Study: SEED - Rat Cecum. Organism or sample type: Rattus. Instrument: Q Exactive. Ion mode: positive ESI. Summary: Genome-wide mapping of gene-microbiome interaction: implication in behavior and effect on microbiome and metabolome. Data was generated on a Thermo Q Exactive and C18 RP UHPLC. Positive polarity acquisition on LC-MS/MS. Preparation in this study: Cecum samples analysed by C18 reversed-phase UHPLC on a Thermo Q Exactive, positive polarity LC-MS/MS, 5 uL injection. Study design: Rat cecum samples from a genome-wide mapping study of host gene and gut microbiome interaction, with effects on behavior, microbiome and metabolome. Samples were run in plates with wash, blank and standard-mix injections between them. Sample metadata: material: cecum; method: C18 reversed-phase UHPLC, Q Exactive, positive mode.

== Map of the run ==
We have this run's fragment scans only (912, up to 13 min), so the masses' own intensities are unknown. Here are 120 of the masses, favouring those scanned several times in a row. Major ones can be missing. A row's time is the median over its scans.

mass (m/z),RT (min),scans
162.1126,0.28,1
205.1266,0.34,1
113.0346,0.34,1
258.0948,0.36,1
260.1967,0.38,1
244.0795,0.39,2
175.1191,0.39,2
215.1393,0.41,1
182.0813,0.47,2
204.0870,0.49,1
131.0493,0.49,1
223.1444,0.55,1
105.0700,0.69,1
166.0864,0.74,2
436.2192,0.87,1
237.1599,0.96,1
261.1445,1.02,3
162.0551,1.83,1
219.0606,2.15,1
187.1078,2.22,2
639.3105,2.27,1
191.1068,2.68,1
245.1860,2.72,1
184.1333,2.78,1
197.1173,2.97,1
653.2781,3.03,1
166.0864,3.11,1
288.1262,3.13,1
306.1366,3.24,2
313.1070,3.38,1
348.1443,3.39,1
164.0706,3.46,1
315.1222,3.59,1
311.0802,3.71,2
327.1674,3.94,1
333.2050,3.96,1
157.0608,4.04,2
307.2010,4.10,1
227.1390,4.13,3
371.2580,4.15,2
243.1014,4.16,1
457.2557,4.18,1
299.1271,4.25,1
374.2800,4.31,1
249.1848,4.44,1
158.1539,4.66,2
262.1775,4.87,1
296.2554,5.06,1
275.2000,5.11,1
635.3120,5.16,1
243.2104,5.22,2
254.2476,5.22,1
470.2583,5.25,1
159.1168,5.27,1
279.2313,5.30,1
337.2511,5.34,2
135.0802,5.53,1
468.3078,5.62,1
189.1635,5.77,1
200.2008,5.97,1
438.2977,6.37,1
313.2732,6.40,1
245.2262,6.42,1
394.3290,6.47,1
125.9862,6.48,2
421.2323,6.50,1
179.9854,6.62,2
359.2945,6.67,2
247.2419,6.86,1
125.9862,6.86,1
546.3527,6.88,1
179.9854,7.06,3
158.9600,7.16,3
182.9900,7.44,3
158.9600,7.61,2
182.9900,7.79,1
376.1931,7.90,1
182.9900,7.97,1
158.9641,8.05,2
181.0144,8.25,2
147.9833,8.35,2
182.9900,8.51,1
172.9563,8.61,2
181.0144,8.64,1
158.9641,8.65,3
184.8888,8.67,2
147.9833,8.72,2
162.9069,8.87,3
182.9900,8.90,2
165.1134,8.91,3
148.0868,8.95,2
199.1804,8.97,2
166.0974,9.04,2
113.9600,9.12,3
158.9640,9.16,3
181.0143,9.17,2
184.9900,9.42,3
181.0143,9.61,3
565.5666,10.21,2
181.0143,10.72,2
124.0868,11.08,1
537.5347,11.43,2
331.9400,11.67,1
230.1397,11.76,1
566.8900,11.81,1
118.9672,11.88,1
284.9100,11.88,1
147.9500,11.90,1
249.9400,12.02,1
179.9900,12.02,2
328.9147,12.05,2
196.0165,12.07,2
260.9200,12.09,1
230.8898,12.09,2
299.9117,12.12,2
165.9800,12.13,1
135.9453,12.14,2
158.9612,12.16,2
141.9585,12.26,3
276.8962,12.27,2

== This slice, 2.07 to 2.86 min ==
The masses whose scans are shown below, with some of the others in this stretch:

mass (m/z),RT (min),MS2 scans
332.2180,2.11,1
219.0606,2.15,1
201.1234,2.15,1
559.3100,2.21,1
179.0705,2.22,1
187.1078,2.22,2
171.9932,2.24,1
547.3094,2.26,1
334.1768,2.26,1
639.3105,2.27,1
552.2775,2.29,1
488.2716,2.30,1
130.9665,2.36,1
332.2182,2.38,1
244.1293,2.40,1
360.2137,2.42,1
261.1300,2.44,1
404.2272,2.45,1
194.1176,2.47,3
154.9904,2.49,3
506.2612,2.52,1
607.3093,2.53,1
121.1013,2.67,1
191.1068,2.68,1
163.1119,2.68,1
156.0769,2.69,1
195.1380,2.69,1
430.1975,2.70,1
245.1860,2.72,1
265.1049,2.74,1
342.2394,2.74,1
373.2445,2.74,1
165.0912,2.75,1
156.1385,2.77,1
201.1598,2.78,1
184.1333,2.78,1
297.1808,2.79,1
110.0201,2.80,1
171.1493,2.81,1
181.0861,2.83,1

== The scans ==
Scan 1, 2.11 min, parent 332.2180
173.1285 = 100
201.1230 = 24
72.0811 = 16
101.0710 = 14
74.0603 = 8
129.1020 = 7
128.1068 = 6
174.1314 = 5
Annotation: Likely formula C15H29N3O5 ([M+H]+, ion C15H30N3O5+).
Assigned peaks: 72.0811 C4H10N+; 74.0603 C3H8NO+; 101.0710 C4H9N2O+; 128.1068 C7H14NO+; 129.1020 C6H13N2O+; 173.1285 C8H17N2O2+ (C7H13NO3 lost); 201.1230 C9H17N2O3+ (C6H13NO2 lost)
Possible structures for C15H29N3O5 [M+H]+ (probability): 21% Thr-Val-Leu, CC(C)CC(NC(=O)C(NC(=O)C(N)C(C)O)C(C)C)C(=O)O; 9% Thr-Val-Ile, CCC(C)C(NC(=O)C(NC(=O)C(N)C(C)O)C(C)C)C(=O)O; 70% none of these

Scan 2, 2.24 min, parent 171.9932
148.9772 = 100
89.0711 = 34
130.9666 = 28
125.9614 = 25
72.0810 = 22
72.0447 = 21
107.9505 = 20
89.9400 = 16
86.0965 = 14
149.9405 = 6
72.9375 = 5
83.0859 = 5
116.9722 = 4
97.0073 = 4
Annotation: Reads as inorganic or metal-containing ion.

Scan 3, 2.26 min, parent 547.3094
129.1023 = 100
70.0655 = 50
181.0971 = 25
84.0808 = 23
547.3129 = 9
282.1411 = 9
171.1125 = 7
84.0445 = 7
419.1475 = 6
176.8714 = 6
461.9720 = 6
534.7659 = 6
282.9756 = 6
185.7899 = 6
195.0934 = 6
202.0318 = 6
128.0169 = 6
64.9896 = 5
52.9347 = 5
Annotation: Best ion formula, uncertain: C23H43N6O9+.
Assigned peaks: 70.0655 C4H8N+; 84.0445 C4H6NO+; 84.0808 C5H10N+; 129.1023 C6H13N2O+; 171.1125 C8H15N2O2+; 181.0971 C9H13N2O2+; 282.1411 C8H20N5O6+; 547.3129 C23H43N6O9+ precursor

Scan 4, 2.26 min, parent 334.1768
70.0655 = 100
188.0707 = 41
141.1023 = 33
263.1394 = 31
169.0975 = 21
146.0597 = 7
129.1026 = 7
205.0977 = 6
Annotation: Likely Ala-Pro-Phe, CC(N)C(=O)N1CCCC1C(=O)NC(Cc1ccccc1)C(=O)O or a close isomer (C17H23N3O4, [M+H]+). Likely class: Polypeptides.
Assigned peaks: 70.0655 C4H8N+; 129.1026 C6H13N2O+; 141.1023 C7H13N2O+ (C10H11NO3 lost); 146.0597 C9H8NO+ (C8H16N2O3 lost); 169.0975 C8H13N2O2+ (C9H11NO2 lost); 188.0707 C11H10NO2+ (C6H14N2O2 lost); 205.0977 C11H13N2O2+ (C6H11NO2 lost); 263.1394 C14H19N2O3+ (C3H5NO lost)

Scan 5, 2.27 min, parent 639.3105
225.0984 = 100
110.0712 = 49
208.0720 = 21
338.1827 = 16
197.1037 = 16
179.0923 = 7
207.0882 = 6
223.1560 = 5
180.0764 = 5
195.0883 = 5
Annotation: Best ion formula, uncertain: C27H43N8O10+.
Assigned peaks: 110.0712 C5H8N3+; 180.0764 C8H10N3O2+; 195.0883 C8H11N4O2+; 197.1037 C8H13N4O2+; 207.0882 C9H11N4O2+; 208.0720 C9H10N3O3+; 223.1560 C11H19N4O+; 225.0984 C9H13N4O3+; 338.1827 C15H24N5O4+

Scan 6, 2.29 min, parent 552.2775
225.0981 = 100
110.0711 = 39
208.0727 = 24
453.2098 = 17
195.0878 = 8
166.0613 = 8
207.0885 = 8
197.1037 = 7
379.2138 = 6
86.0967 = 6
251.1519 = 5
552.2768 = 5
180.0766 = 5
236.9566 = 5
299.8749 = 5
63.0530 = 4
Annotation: Best ion formula, uncertain: C24H38N7O8+. Likely class: Polypeptides.
Assigned peaks: 86.0967 C5H12N+; 110.0711 C5H8N3+; 166.0613 C7H8N3O2+; 180.0766 C8H10N3O2+; 195.0878 C8H11N4O2+; 197.1037 C8H13N4O2+; 207.0885 C9H11N4O2+; 225.0981 C9H13N4O3+; 379.2138 C22H27N4O2+; 453.2098 C19H29N6O7+ (C5H9NO lost); 552.2768 C24H38N7O8+ precursor

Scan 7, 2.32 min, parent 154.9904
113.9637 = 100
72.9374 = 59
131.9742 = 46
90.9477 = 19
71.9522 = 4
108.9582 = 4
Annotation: Reads as inorganic or metal-containing ion.

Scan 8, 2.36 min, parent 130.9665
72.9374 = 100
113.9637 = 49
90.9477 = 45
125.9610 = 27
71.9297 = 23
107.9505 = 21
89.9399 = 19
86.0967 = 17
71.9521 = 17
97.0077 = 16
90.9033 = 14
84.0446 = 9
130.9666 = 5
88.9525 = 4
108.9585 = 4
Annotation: Reads as inorganic or metal-containing ion.

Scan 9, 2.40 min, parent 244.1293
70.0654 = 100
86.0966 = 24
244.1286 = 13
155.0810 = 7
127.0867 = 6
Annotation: [M+H]+ of C10H17N3O4; a weak lead is Pro-Gly-Ala, CC(NC(=O)CNC(=O)C1CCCN1)C(=O)O or something close to it. Likely class: Carboxylic acids and derivatives.
Assigned peaks: 70.0654 C4H8N+ (C6H10N2O4 lost); 86.0966 C5H12N+ (C5H6N2O4 lost); 127.0867 C6H11N2O+ (C4H7NO3 lost); 155.0810 C7H11N2O2+ (C3H7NO2 lost); 244.1286 C10H18N3O4+ precursor
Possible structures for C10H17N3O4 [M+H]+ (probability): 44% Pro-Gly-Ala, CC(NC(=O)CNC(=O)C1CCCN1)C(=O)O; 56% none of these

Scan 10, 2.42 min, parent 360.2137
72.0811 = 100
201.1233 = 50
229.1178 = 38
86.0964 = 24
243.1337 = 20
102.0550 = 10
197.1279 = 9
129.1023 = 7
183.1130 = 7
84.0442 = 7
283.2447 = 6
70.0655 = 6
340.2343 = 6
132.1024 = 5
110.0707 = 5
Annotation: Likely formula C16H29N3O6 ([M+H]+, ion C16H30N3O6+).
Assigned peaks: 70.0655 C4H8N+; 72.0811 C4H10N+; 84.0442 C4H6NO+; 86.0964 C5H12N+; 102.0550 C4H8NO2+; 110.0707 C5H8N3+; 129.1023 C6H13N2O+; 132.1024 C6H14NO2+; 183.1130 C9H15N2O2+ (C7H15NO4 lost); 197.1279 C10H17N2O2+ (C6H13NO4 lost); 201.1233 C9H17N2O3+ (C7H13NO3 lost); 229.1178 C10H17N2O4+ (C6H13NO2 lost); 243.1337 C11H19N2O4+ (C5H11NO2 lost)
Possible structures for C16H29N3O6 [M+H]+ (probability): 7% Val-Glu-Ile, CCC(C)C(NC(=O)C(CCC(=O)O)NC(=O)C(N)C(C)C)C(=O)O; 3% Glu-Val-Ile, CCC(C)C(NC(=O)C(NC(=O)C(N)CCC(=O)O)C(C)C)C(=O)O; 90% none of these

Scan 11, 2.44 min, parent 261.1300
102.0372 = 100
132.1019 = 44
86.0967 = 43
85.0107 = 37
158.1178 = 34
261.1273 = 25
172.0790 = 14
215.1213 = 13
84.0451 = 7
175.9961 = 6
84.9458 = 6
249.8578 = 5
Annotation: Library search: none. No formula scored well.

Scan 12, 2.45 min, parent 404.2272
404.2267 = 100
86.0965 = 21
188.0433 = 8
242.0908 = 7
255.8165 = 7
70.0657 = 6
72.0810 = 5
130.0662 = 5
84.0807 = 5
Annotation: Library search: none. No formula scored well. By mass alone: 86.0965 C5H12N+, 84.0807 C5H10N+, 72.0810 C4H10N+, 70.0657 C4H8N+. Often a marker: 86.0965 (leucine or isoleucine immonium), 84.0807 (lysine or pipecolate immonium), 70.0657 (proline immonium); isomers are possible.

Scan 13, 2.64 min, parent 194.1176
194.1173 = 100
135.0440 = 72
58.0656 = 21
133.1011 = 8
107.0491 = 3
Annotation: [M]+ of C11H16NO2; best candidate, uncertain: (4-carboxyphenyl)methyl-trimethylazanium, C[N+](C)(C)Cc1ccc(C(=O)O)cc1.
Assigned peaks: 58.0656 C3H8N+ (C8H8O2 lost); 107.0491 C7H7O+ (C4H9NO lost); 133.1011 C10H13+ (CH3NO2 lost); 135.0440 C8H7O2+ (C3H9N lost); 194.1173 C11H16NO2+ precursor
Possible structures for C11H16NO2 [M]+ (probability): 57% (4-carboxyphenyl)methyl-trimethylazanium, C[N+](C)(C)Cc1ccc(C(=O)O)cc1; 6% (3-carboxyphenyl)methyl-trimethylazanium, C[N+](C)(C)Cc1cccc(C(=O)O)c1; 37% none of these

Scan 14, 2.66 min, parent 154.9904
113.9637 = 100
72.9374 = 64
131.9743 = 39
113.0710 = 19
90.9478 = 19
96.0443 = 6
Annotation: Reads as inorganic or metal-containing ion.

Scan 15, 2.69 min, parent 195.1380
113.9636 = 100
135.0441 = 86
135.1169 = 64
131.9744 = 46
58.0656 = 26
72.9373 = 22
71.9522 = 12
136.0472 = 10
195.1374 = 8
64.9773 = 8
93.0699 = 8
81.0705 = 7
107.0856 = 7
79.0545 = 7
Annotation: Likely formula C12H18O2 ([M+H]+, ion C12H19O2+). Some main peaks are unassigned, so the spectrum may be mixed.

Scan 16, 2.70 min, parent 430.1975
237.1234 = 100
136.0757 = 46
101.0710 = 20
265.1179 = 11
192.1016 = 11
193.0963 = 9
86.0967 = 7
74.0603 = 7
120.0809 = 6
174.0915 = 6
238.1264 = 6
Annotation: Likely Thr-Tyr-Phe, CC(O)C(N)C(=O)NC(Cc1ccc(O)cc1)C(=O)NC(Cc1ccccc1)C(=O)O or a close isomer (C22H27N3O6, [M+H]+).
Assigned peaks: 74.0603 C3H8NO+; 86.0967 C5H12N+; 101.0710 C4H9N2O+; 120.0809 C8H10N+; 136.0757 C8H10NO+; 174.0915 C11H12NO+; 192.1016 C11H14NO2+; 193.0963 C10H13N2O2+; 237.1234 C12H17N2O3+ (C10H11NO3 lost); 265.1179 C13H17N2O4+ (C9H11NO2 lost)

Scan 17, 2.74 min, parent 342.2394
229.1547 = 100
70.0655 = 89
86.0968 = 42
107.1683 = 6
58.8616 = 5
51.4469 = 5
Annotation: Likely diprotin A, CCC(C)C(N)C(=O)N1CCCC1C(=O)NC(C(=O)O)C(C)CC or a close isomer (C17H31N3O4, [M+H]+).
Assigned peaks: 70.0655 C4H8N+; 86.0968 C5H12N+; 229.1547 C11H21N2O3+ (C6H11NO lost)

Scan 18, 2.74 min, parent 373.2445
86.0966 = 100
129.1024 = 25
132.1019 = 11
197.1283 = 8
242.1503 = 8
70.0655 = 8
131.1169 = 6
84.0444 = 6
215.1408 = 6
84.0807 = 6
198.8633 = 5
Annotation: Likely formula C17H32N4O5 ([M+H]+, ion C17H33N4O5+). A better scan would help confirm this.
Assigned peaks: 70.0655 C4H8N+; 84.0444 C4H6NO+; 84.0807 C5H10N+; 86.0966 C5H12N+; 129.1024 C6H13N2O+; 131.1169 C6H15N2O+; 132.1019 C6H14NO2+; 197.1283 C10H17N2O2+ (C7H16N2O3 lost); 242.1503 C11H20N3O3+ (C6H13NO2 lost)

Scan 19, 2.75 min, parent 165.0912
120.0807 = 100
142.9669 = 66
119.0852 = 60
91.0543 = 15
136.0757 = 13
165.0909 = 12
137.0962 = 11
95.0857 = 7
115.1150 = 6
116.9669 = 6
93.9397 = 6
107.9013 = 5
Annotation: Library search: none. No formula scored well. Losses from the precursor: CO to 137.0962, CH2O2 to 119.0852. By mass alone: 137.0962 C9H13O+, 136.0757 C8H10NO+, 120.0807 C8H10N+, 119.0852 C9H11+, 95.0857 C7H11+, 91.0543 C7H7+. Often a marker: 120.0807 (phenylalanine immonium); isomers are possible.

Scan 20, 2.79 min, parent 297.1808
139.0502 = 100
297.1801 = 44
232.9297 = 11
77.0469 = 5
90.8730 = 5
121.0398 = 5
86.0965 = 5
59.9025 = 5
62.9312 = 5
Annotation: Likely formula C15H24N2O4 ([M+H]+, ion C15H25N2O4+). A better scan would help confirm this.
Assigned peaks: 86.0965 C5H12N+; 121.0398 C6H5N2O+ (C9H20O3 lost); 139.0502 C6H7N2O2+ (C9H18O2 lost); 297.1801 C15H25N2O4+ precursor
Possible structures for C15H24N2O4 [M+H]+ (probability): 10% CCOC(=O)c1cnn(C)c1COC1CCCC(OC)C1; 90% none of these

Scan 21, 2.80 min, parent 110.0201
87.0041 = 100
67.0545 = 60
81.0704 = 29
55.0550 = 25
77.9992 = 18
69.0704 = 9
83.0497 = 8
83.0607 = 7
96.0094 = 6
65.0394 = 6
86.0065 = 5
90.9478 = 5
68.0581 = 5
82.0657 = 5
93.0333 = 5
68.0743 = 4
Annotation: Reads as inorganic or metal-containing ion. A better scan would help confirm this.

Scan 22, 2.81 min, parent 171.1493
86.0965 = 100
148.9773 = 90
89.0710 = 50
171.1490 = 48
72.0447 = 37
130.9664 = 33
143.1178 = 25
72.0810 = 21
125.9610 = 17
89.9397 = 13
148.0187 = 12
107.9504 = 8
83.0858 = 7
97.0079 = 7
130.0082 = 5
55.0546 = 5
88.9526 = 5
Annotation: Likely formula C9H18N2O ([M+H]+, ion C9H19N2O+). A better scan would help confirm this.
Assigned peaks: 55.0546 C4H7+ (C5H12N2O lost); 72.0447 C3H6NO+ (C6H13N lost); 72.0810 C4H10N+ (C5H9NO lost); 83.0858 C6H11+ (C3H8N2O lost); 86.0965 C5H12N+ (C4H7NO lost); 89.0710 C3H9N2O+ (C6H10 lost); 143.1178 C7H15N2O+ (C2H4 lost); 171.1490 C9H19N2O+ precursor
Possible structures for C9H18N2O [M+H]+ (probability): 45% 3-Cyclohexyl-1,1-dimethylurea, CN(C)C(=O)NC1CCCCC1; 55% none of these

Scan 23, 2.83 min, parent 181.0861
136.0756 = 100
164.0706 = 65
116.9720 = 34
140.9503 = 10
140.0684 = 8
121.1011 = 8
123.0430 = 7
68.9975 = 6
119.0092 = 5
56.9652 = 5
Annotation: Best ion formula, uncertain: C10H13O3+. A better scan would help confirm this. Some main peaks are unassigned, so the spectrum may be mixed.

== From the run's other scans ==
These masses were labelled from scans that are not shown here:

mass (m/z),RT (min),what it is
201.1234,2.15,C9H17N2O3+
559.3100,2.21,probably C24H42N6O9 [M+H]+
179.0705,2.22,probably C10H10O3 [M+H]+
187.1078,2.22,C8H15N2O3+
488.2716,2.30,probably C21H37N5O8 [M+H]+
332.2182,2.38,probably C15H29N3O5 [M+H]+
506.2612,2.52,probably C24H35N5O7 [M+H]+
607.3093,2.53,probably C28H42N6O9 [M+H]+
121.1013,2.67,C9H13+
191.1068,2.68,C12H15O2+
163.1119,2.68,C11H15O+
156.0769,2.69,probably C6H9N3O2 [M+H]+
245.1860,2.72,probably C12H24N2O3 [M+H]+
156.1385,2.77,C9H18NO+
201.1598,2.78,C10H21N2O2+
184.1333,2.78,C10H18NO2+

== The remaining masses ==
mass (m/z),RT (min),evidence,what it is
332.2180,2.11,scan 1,probably C15H29N3O5 [M+H]+
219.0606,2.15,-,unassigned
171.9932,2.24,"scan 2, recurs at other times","probably an inorganic or metal-containing ion (perhaps background, or a peak's tail)"
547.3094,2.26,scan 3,tentatively C23H43N6O9+
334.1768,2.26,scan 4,"likely Ala-Pro-Phe or an isomer, C17H23N3O4 [M+H]+"
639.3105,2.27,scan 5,tentatively C27H43N8O10+
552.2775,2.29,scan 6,tentatively C24H38N7O8+
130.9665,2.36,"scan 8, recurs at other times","probably an inorganic or metal-containing ion (perhaps background, or a peak's tail)"
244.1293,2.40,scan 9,"tentatively Pro-Gly-Ala or an isomer, C10H17N3O4 [M+H]+"
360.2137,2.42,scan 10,probably C16H29N3O6 [M+H]+
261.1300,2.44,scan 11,unassigned
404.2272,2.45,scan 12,unassigned
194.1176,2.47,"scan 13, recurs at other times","tentatively (4-carboxyphenyl)methyl-trimethylazanium, C11H16NO2 [M]+, usually a lab contaminant (perhaps background, or a peak's tail)"
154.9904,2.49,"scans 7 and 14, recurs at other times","probably an inorganic or metal-containing ion (perhaps background, or a peak's tail)"
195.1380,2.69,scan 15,probably C12H18O2 [M+H]+ (the spectrum may be mixed)
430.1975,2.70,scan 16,"likely Thr-Tyr-Phe or an isomer, C22H27N3O6 [M+H]+"
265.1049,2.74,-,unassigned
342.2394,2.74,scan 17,"likely diprotin A or an isomer, C17H31N3O4 [M+H]+"
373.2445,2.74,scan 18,probably C17H32N4O5 [M+H]+
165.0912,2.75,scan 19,unassigned
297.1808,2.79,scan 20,probably C15H24N2O4 [M+H]+
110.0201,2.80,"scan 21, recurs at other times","probably an inorganic or metal-containing ion (perhaps background, or a peak's tail)"
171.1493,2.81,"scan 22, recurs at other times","probably C9H18N2O [M+H]+ (perhaps background, or a peak's tail)"
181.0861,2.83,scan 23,tentatively C10H13O3+ (the spectrum may be mixed)